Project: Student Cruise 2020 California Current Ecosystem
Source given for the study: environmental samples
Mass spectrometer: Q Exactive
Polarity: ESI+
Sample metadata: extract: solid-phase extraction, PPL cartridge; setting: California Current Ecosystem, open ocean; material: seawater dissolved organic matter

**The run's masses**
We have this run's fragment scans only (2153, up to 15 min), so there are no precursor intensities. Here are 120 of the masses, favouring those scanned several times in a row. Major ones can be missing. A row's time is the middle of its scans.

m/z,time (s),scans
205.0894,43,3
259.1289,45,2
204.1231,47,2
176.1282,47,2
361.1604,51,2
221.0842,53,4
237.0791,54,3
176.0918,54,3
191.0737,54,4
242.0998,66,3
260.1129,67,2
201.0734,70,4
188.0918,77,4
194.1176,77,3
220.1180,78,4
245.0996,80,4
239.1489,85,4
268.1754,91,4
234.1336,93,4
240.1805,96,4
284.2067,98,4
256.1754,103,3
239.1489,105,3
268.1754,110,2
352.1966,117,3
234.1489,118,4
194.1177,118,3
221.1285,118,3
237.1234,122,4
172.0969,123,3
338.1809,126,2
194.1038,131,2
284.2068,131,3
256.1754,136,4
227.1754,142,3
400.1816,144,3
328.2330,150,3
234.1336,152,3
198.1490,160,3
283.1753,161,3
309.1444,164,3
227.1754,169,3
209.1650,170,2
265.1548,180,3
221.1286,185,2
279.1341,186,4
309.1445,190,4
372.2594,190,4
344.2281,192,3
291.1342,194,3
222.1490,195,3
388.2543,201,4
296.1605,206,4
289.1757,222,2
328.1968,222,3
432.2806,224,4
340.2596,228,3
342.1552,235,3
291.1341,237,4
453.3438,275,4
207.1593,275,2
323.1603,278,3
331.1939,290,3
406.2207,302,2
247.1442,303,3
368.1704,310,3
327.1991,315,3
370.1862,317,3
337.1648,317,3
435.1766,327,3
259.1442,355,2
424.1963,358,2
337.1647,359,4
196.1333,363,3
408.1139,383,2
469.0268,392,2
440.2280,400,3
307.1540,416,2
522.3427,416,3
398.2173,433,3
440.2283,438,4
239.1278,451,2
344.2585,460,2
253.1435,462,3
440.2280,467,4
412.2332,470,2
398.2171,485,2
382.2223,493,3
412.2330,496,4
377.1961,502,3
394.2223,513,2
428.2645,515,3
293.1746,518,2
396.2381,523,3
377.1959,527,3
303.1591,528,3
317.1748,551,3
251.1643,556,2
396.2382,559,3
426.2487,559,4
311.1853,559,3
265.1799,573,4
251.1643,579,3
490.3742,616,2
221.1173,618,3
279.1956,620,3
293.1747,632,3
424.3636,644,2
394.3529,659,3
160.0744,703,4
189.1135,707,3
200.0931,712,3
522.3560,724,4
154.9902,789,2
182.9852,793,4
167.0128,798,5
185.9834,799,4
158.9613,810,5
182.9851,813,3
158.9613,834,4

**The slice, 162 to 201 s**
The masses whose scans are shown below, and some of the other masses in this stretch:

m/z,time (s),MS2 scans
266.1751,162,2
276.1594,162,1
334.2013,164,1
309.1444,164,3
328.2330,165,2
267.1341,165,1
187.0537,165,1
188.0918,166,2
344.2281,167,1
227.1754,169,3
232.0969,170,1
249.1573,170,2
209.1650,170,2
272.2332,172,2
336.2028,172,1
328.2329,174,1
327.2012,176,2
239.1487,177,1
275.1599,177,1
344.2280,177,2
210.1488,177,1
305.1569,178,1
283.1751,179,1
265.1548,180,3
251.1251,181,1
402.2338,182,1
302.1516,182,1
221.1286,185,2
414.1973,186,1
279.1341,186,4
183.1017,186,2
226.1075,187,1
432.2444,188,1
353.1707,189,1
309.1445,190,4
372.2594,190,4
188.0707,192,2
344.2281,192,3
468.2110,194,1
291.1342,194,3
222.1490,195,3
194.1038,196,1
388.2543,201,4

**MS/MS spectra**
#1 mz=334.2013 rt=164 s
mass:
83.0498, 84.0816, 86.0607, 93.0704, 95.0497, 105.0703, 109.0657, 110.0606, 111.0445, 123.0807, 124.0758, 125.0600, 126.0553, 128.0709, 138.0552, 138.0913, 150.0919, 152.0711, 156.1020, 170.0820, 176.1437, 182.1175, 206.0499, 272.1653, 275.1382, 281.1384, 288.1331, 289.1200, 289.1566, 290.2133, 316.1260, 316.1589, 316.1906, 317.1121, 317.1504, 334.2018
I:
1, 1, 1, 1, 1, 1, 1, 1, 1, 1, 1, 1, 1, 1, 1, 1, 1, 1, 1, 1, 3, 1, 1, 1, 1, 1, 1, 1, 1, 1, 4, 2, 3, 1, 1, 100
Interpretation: Best ion formula, uncertain: C19H28NO4+. (p = 0.87).
Peaks:
m/z 83.0498 C5H7O+
m/z 84.0816 C5H10N+
m/z 86.0607 C4H8NO+
m/z 93.0704 C7H9+
m/z 95.0497 C6H7O+
m/z 105.0703 C8H9+
m/z 109.0657 C7H9O+
m/z 110.0606 C6H8NO+
m/z 111.0445 C6H7O2+
m/z 123.0807 C8H11O+
m/z 124.0758 C7H10NO+
m/z 125.0600 C7H9O2+
m/z 126.0553 C6H8NO2+
m/z 128.0709 C6H10NO2+
m/z 138.0552 C7H8NO2+
m/z 138.0913 C8H12NO+
m/z 150.0919 C9H12NO+
m/z 152.0711 C8H10NO2+
m/z 156.1020 C8H14NO2+
m/z 170.0820 C8H12NO3+
m/z 176.1437 C12H18N+
m/z 182.1175 C10H16NO2+
m/z 272.1653 C17H22NO2+ (loss of C2H6O2)
m/z 290.2133 C18H28NO2+ (loss of CO2)
m/z 334.2018 C19H28NO4+ precursor

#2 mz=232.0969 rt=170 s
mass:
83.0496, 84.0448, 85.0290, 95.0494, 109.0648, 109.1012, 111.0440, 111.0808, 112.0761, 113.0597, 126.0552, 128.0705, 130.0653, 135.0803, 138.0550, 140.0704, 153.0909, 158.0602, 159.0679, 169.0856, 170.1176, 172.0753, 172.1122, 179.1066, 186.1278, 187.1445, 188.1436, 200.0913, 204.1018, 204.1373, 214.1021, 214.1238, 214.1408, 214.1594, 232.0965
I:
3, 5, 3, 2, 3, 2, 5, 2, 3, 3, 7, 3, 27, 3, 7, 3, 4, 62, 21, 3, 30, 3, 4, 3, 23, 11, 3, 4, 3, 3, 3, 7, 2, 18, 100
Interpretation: Best ion formula, uncertain: C13H14NO3+. (p = 0.66).
Peaks:
m/z 83.0496 C5H7O+
m/z 84.0448 C4H6NO+
m/z 85.0290 C4H5O2+
m/z 95.0494 C6H7O+
m/z 109.0648 C7H9O+
m/z 111.0440 C6H7O2+
m/z 111.0808 C7H11O+
m/z 112.0761 C6H10NO+
m/z 113.0597 C6H9O2+
m/z 126.0552 C6H8NO2+
m/z 128.0705 C6H10NO2+
m/z 130.0653 C9H8N+
m/z 135.0803 C9H11O+ (loss of C4H3NO2)
m/z 138.0550 C7H8NO2+ (loss of C6H6O)
m/z 140.0704 C7H10NO2+ (loss of C6H4O)
m/z 158.0602 C10H8NO+ (loss of C3H6O2)
m/z 159.0679 C10H9NO+•
m/z 172.0753 C11H10NO+ (loss of C2H4O2)
m/z 204.1018 C12H14NO2+ (loss of CO)
m/z 232.0965 C13H14NO3+ precursor

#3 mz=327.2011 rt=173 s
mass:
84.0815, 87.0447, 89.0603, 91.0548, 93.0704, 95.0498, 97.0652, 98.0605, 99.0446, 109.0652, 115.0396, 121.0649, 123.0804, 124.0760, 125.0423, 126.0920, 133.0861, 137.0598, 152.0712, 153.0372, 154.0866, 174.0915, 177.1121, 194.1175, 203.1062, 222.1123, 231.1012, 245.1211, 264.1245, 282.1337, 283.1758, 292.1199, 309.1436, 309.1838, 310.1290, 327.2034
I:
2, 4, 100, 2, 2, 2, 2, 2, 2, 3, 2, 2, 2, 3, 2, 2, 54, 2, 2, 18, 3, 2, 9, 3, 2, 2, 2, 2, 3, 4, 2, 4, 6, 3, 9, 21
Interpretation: Likely heptaethylene glycol, OCCOCCOCCOCCOCCOCCOCCO (C14H30O8, [M+H]+). This scan alone may not settle the call. (p = 0.86).
Structure candidates for C14H30O8 [M+H]+, most likely first:
0.86 heptaethylene glycol, OCCOCCOCCOCCOCCOCCOCCO
0.14 other
Peaks:
m/z 87.0447 C4H7O2+
m/z 89.0603 C4H9O2+
m/z 177.1121 C8H17O4+
m/z 327.2034 C14H31O8+ precursor

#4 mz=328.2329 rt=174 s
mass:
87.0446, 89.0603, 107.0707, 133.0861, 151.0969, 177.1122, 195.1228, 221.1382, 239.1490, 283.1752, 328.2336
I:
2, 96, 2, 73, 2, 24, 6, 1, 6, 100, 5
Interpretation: [M+NH4]+ of C14H30O7; best candidate, uncertain: CCOCCOCCOCCOCCOCCOCCO. (p = 0.63). Class: Organooxygen compounds.
Structure candidates for C14H30O7 [M+NH4]+, most likely first:
0.63 CCOCCOCCOCCOCCOCCOCCO
0.37 other
Peaks:
m/z 89.0603 C4H9O2+
m/z 177.1122 C8H17O4+
m/z 195.1228 C8H19O5+
m/z 239.1490 C10H23O6+ (loss of C4H11NO)
m/z 283.1752 C12H27O7+ (loss of C2H7N)
m/z 328.2336 C14H34NO7+ precursor

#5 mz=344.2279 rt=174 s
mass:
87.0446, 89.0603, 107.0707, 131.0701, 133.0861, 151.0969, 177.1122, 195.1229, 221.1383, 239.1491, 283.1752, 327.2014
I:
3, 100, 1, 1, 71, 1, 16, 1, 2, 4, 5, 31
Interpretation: Elutes with scan 3, and the two masses fit one molecule, C14H30O8, as [M+H]+ there and [M+NH4]+ here. C14H30O8, seen as [M+NH4]+; assigned to heptaethylene glycol, OCCOCCOCCOCCOCCOCCOCCO. (p = 0.96). Class: Organooxygen compounds.
Structure candidates for C14H30O8 [M+NH4]+, most likely first:
0.96 heptaethylene glycol, OCCOCCOCCOCCOCCOCCOCCO
0.04 other
Peaks:
m/z 89.0603 C4H9O2+
m/z 177.1122 C8H17O4+
m/z 283.1752 C12H27O7+ (loss of C2H7NO)

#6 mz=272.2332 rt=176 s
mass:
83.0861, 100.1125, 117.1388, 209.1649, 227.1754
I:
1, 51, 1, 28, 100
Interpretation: Precursor loses C2H7N to 227.1754. Small ions: 100.1125 C6H14N+.

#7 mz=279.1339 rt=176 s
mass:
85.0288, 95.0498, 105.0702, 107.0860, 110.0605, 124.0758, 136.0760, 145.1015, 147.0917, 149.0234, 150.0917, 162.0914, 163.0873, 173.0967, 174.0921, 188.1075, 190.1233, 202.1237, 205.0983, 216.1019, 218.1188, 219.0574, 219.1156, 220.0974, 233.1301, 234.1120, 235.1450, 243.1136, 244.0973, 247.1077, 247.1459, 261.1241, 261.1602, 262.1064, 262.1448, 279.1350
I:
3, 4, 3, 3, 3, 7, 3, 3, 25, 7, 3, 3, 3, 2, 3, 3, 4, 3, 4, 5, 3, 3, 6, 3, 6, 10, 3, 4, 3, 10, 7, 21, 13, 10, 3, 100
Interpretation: C14H19N2O4+; most likely C14H18N2O4 as [M+H]+. No structure assigned. (p = 0.77).
Peaks:
m/z 85.0288 C4H5O2+
m/z 95.0498 C6H7O+
m/z 105.0702 C8H9+
m/z 107.0860 C8H11+
m/z 110.0605 C6H8NO+
m/z 124.0758 C7H10NO+
m/z 136.0760 C8H10NO+
m/z 147.0917 C9H11N2+
m/z 149.0234 C8H5O3+
m/z 150.0917 C9H12NO+
m/z 162.0914 C10H12NO+
m/z 163.0873 C9H11N2O+
m/z 173.0967 C12H13O+
m/z 174.0921 C11H12NO+
m/z 188.1075 C12H14NO+ (loss of C2H5NO3)
m/z 190.1233 C12H16NO+ (loss of C2H3NO3)
m/z 202.1237 C13H16NO+ (loss of CH3NO3)
m/z 205.0983 C11H13N2O2+ (loss of C3H6O2)
m/z 216.1019 C13H14NO2+ (loss of CH5NO2)
m/z 218.1188 C13H16NO2+ (loss of CH3NO2)
m/z 220.0974 C12H14NO3+ (loss of C2H5NO)
m/z 233.1301 C13H17N2O2+ (loss of CH2O2)
m/z 235.1450 C13H19N2O2+ (loss of CO2)
m/z 243.1136 C14H15N2O2+ (loss of 2 H2O)
m/z 244.0973 C14H14NO3+ (loss of H2O + NH3)
m/z 247.1077 C13H15N2O3+ (loss of CH4O)
m/z 261.1241 C14H17N2O3+ (loss of H2O)
m/z 279.1350 C14H19N2O4+ precursor

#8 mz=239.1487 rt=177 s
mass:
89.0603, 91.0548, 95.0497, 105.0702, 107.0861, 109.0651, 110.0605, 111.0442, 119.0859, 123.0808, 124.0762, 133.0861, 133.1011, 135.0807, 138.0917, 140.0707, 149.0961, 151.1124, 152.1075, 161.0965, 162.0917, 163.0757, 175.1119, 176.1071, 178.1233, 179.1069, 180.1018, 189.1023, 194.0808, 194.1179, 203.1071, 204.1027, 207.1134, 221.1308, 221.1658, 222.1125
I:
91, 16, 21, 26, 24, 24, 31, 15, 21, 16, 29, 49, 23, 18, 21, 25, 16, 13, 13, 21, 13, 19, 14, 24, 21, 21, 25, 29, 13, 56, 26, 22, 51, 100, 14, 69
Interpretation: Small ions: 151.1124 C10H15O+, 140.0707 C7H10NO2+, 138.0917 C8H12NO+, 123.0808 C8H11O+, 119.0859 C9H11+, 110.0605 C6H8NO+, 109.0651 C7H9O+, 107.0861 C8H11+, 95.0497 C6H7O+, 91.0548 C7H7+, 89.0603 C4H9O2+. Often a marker: 91.0548 (benzyl or tropylium), 89.0603 (polyethylene glycol unit); isomers are possible.

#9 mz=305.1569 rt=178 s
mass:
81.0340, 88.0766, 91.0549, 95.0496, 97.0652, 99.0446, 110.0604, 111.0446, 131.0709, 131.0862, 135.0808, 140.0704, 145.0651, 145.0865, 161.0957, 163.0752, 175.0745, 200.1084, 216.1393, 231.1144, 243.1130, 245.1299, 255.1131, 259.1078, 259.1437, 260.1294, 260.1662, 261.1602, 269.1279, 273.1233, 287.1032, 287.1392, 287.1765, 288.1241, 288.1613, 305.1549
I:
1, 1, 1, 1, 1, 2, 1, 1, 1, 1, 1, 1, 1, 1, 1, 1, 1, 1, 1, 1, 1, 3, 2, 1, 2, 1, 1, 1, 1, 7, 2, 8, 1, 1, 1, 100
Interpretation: Small ions: 135.0808 C9H11O+, 131.0862 C10H11+, 111.0446 C6H7O2+, 110.0604 C6H8NO+, 99.0446 C5H7O2+, 97.0652 C6H9O+, 95.0496 C6H7O+, 91.0549 C7H7+, 81.0340 C5H5O+.

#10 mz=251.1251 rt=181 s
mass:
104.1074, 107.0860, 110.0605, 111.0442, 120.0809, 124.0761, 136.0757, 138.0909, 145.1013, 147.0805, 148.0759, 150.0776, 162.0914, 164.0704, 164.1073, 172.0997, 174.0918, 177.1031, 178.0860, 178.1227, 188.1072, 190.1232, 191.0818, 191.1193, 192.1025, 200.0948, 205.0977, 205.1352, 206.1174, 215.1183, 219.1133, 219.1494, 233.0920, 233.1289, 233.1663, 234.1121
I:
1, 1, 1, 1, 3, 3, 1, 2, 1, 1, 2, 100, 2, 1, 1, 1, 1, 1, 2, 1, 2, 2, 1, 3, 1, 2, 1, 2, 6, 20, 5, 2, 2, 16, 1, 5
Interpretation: Small ions: 150.0776 C6H8N5+. Formula candidates: C10H15N6O2+, score 0.14.

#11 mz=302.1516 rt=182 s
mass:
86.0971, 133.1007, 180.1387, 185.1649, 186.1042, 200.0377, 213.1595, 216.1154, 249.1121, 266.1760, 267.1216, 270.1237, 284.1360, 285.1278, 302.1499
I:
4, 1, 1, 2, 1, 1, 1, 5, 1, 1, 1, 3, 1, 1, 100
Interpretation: Precursor loses HCl to 266.1760. Small ions: 86.0971 C5H12N+. Often a marker: 86.0971 (leucine or isoleucine immonium); isomers are possible.

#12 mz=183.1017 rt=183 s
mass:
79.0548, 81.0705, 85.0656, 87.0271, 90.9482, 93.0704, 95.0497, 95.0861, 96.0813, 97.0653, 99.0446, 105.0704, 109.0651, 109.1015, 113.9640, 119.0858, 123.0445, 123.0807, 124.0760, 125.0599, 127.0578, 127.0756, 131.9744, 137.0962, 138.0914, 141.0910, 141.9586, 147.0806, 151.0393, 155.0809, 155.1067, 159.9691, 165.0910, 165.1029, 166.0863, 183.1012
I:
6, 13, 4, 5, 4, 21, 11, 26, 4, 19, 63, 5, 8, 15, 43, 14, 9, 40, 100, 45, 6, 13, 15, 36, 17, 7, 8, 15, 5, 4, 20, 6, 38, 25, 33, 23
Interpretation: Ion formula C10H15O3+; adduct and structure open. (p = 1.00).
Peaks:
m/z 79.0548 C6H7+
m/z 81.0705 C6H9+
m/z 93.0704 C7H9+ (loss of C3H6O3)
m/z 95.0497 C6H7O+ (loss of C4H8O2)
m/z 95.0861 C7H11+ (loss of C3H4O3)
m/z 97.0653 C6H9O+ (loss of C4H6O2)
m/z 99.0446 C5H7O2+ (loss of C5H8O)
m/z 105.0704 C8H9+ (loss of C2H6O3)
m/z 109.0651 C7H9O+ (loss of C3H6O2)
m/z 109.1015 C8H13+ (loss of C2H2O3)
m/z 119.0858 C9H11+ (loss of CH2O2 + H2O)
m/z 123.0445 C7H7O2+ (loss of C3H8O)
m/z 123.0807 C8H11O+ (loss of C2H4O2)
m/z 125.0599 C7H9O2+ (loss of C3H6O)
m/z 127.0756 C7H11O2+ (loss of C3H4O)
m/z 137.0962 C9H13O+ (loss of CH2O2)
m/z 141.0910 C8H13O2+ (loss of C2H2O)
m/z 147.0806 C10H11O+ (loss of 2 H2O)
m/z 155.1067 C9H15O2+ (loss of CO)
m/z 165.0910 C10H13O2+ (loss of H2O)
m/z 183.1012 C10H15O3+ precursor

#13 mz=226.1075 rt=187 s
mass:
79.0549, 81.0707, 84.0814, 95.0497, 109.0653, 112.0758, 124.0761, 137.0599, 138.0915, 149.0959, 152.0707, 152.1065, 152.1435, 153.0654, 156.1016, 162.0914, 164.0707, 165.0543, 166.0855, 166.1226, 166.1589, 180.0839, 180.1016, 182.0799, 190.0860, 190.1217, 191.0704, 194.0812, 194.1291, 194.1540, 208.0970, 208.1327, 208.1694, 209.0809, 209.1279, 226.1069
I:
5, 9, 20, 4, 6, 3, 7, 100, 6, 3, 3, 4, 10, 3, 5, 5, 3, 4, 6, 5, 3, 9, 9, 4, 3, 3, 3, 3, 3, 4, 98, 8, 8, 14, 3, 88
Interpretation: C11H16NO4+; most likely C11H15NO4 as [M+H]+. No structure assigned. (p = 0.88).
Peaks:
m/z 79.0549 C6H7+
m/z 81.0707 C6H9+
m/z 84.0814 C5H10N+
m/z 95.0497 C6H7O+
m/z 109.0653 C7H9O+
m/z 124.0761 C7H10NO+
m/z 137.0599 C8H9O2+ (loss of C3H7NO2)
m/z 138.0915 C8H12NO+ (loss of C3H4O3)
m/z 156.1016 C8H14NO2+ (loss of C3H2O2)
m/z 162.0914 C10H12NO+ (loss of CH2O2 + H2O)
m/z 165.0543 C9H9O3+ (loss of C2H7NO)
m/z 180.1016 C10H14NO2+ (loss of CH2O2)
m/z 208.0970 C11H14NO3+ (loss of H2O)
m/z 209.0809 C11H13O4+ (loss of NH3)
m/z 226.1069 C11H16NO4+ precursor

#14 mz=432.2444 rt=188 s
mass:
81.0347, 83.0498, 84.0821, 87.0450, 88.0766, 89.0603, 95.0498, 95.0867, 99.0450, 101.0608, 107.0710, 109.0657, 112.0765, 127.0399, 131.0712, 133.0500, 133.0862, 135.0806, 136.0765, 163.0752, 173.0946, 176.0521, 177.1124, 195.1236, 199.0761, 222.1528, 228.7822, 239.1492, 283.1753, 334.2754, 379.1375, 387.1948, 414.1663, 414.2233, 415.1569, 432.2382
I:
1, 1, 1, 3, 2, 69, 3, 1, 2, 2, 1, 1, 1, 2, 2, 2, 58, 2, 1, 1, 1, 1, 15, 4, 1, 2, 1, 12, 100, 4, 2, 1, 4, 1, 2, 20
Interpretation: Best ion formula, uncertain: C17H38NO11+. (p = 0.61).
Structure candidates for C17H34O11 [M+NH4]+, most likely first:
0.09 OCCOCCOCCOCCOCCOCCOC1OCC(O)C(O)C1O (in silico)
0.08 O=C(O)OCCOCCOCCOCCOCCOCCOCCOCCO
0.04 OCCOCCOCCOCCOCCOCCOC1OC(CO)C(O)C1O (in silico)
0.79 other
Peaks:
m/z 89.0603 C4H9O2+
m/z 177.1124 C8H17O4+
m/z 195.1236 C8H19O5+
m/z 239.1492 C10H23O6+
m/z 283.1753 C12H27O7+

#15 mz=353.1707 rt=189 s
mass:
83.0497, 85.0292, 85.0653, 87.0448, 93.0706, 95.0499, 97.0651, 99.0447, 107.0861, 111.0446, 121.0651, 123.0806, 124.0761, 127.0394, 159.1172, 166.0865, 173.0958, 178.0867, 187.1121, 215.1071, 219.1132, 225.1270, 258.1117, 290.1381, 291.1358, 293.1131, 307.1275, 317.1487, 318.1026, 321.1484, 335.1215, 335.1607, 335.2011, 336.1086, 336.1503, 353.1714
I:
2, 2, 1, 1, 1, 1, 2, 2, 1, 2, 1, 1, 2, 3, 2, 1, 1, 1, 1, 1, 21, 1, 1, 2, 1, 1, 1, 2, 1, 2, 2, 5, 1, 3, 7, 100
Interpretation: Best ion formula, uncertain: C17H25N2O6+. (p = 0.58).
Structure candidates for C17H24N2O6 [M+H]+, most likely first:
0.13 COC(=O)CCN(CCOC(C)=O)c1cc(NC(C)=O)ccc1OC
0.05 CCn1c(=O)c(=O)n(CC(O)C(O)C(O)CO)c2cc(C)c(C)cc21
0.82 other
Peaks:
m/z 83.0497 C5H7O+
m/z 85.0292 C4H5O2+
m/z 85.0653 C5H9O+
m/z 87.0448 C4H7O2+
m/z 93.0706 C7H9+
m/z 95.0499 C6H7O+
m/z 97.0651 C6H9O+
m/z 99.0447 C5H7O2+
m/z 107.0861 C8H11+
m/z 111.0446 C6H7O2+
m/z 121.0651 C8H9O+
m/z 123.0806 C8H11O+
m/z 124.0761 C7H10NO+
m/z 127.0394 C6H7O3+
m/z 159.1172 C12H15+
m/z 166.0865 C9H12NO2+
m/z 173.0958 C12H13O+
m/z 178.0867 C10H12NO2+
m/z 187.1121 C13H15O+
m/z 215.1071 C14H15O2+
m/z 219.1132 C12H15N2O2+
m/z 291.1358 C15H19N2O4+ (loss of C2H6O2)
m/z 335.1607 C17H23N2O5+ (loss of H2O)
m/z 353.1714 C17H25N2O6+ precursor

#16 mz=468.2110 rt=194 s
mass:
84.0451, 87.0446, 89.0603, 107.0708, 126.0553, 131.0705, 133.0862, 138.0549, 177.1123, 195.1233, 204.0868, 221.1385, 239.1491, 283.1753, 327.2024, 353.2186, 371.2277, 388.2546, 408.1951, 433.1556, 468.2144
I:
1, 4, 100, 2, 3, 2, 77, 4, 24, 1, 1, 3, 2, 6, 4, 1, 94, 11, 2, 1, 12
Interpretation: [M+NH4]+ of C16H34O12S; best candidate, uncertain: O=S(=O)(O)OCCOCCOCCOCCOCCOCCOCCOCCO. (p = 0.66). Class: Organic sulfuric acids and derivatives.
Structure candidates for C16H34O12S [M+NH4]+, most likely first:
0.66 O=S(=O)(O)OCCOCCOCCOCCOCCOCCOCCOCCO
0.34 other
Peaks:
m/z 87.0446 C4H7O2+
m/z 89.0603 C4H9O2+
m/z 177.1123 C8H17O4+
m/z 283.1753 C12H27O7+
m/z 468.2144 C16H38NO12S+ precursor

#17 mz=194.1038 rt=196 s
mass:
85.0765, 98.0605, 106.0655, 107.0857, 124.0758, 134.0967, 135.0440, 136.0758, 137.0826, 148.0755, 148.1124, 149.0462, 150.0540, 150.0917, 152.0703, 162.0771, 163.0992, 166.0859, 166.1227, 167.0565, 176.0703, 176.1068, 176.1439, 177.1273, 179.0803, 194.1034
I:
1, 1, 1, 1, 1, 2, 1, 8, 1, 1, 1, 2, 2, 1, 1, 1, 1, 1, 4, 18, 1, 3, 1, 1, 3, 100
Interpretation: Best ion formula, uncertain: C8H12N5O+.

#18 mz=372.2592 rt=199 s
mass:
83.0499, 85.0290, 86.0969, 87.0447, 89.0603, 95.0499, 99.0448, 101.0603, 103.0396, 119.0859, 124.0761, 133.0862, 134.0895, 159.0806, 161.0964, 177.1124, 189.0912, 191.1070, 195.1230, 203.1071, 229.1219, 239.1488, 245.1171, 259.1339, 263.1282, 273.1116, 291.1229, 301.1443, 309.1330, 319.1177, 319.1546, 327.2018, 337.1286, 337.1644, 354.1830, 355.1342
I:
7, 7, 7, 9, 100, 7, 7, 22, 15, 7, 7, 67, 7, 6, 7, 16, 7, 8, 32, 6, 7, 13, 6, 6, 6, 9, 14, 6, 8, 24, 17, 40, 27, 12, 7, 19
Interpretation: C16H38NO8+; most likely C16H34O8 as [M+NH4]+. No structure assigned. (p = 0.88). Class: Organooxygen compounds. This scan alone may not settle the call.
Peaks:
m/z 83.0499 C5H7O+
m/z 85.0290 C4H5O2+
m/z 87.0447 C4H7O2+
m/z 89.0603 C4H9O2+
m/z 95.0499 C6H7O+
m/z 99.0448 C5H7O2+
m/z 101.0603 C5H9O2+
m/z 103.0396 C4H7O3+
m/z 119.0859 C9H11+
m/z 159.0806 C11H11O+
m/z 161.0964 C11H13O+
m/z 177.1124 C8H17O4+
m/z 189.0912 C12H13O2+
m/z 191.1070 C12H15O2+
m/z 195.1230 C8H19O5+
m/z 203.1071 C13H15O2+
m/z 239.1488 C10H23O6+
m/z 327.2018 C14H31O8+ (loss of C2H7N)

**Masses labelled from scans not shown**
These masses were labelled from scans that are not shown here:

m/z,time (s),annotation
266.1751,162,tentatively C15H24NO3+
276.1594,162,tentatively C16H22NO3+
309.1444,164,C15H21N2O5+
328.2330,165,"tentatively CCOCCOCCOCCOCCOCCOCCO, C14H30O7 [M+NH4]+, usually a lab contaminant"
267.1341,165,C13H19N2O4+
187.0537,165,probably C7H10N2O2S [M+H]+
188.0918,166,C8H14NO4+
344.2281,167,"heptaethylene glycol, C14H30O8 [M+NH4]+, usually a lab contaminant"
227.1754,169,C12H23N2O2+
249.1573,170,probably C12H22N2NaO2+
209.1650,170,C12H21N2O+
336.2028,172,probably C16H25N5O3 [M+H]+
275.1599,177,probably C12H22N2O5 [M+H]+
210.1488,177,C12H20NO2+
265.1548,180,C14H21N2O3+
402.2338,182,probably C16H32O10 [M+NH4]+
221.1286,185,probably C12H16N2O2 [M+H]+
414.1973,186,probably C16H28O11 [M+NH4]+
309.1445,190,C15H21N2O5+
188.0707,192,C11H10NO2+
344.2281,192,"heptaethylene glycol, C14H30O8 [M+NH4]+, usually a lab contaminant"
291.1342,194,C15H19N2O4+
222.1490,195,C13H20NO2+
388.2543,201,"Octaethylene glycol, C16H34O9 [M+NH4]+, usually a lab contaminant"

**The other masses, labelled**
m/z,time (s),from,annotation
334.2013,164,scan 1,tentatively C19H28NO4+
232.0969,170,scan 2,tentatively C13H14NO3+
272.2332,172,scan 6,unassigned
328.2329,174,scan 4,"tentatively CCOCCOCCOCCOCCOCCOCCO, C14H30O7 [M+NH4]+, usually a lab contaminant"
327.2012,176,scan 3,"likely heptaethylene glycol, C14H30O8 [M+H]+, usually a lab contaminant"
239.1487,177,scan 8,unassigned
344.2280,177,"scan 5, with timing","probably [M+NH4]+ of the molecule that gives 327.2012 (likely heptaethylene glycol), usually a lab contaminant"
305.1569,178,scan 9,unassigned
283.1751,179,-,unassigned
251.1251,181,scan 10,unassigned
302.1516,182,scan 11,unassigned
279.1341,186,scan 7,probably C14H18N2O4 [M+H]+
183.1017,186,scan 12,C10H15O3+
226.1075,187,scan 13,probably C11H15NO4 [M+H]+
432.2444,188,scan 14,tentatively C17H38NO11+
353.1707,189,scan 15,tentatively C17H25N2O6+
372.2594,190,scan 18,"probably C16H34O8 [M+NH4]+, in a PEG-type series, so probably a contaminant"
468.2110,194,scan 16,"tentatively O=S(=O)(O)OCCOCCOCCOCCOCCOCCOCCOCCO, C16H34O12S [M+NH4]+, usually a lab contaminant"
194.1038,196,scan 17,tentatively C8H12N5O+

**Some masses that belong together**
- At 176 s, 2 masses probably come from one molecule, likely heptaethylene glycol (C14H30O8), usually a lab contaminant: 327.2012 [M+H]+ and 344.2280 [M+NH4]+.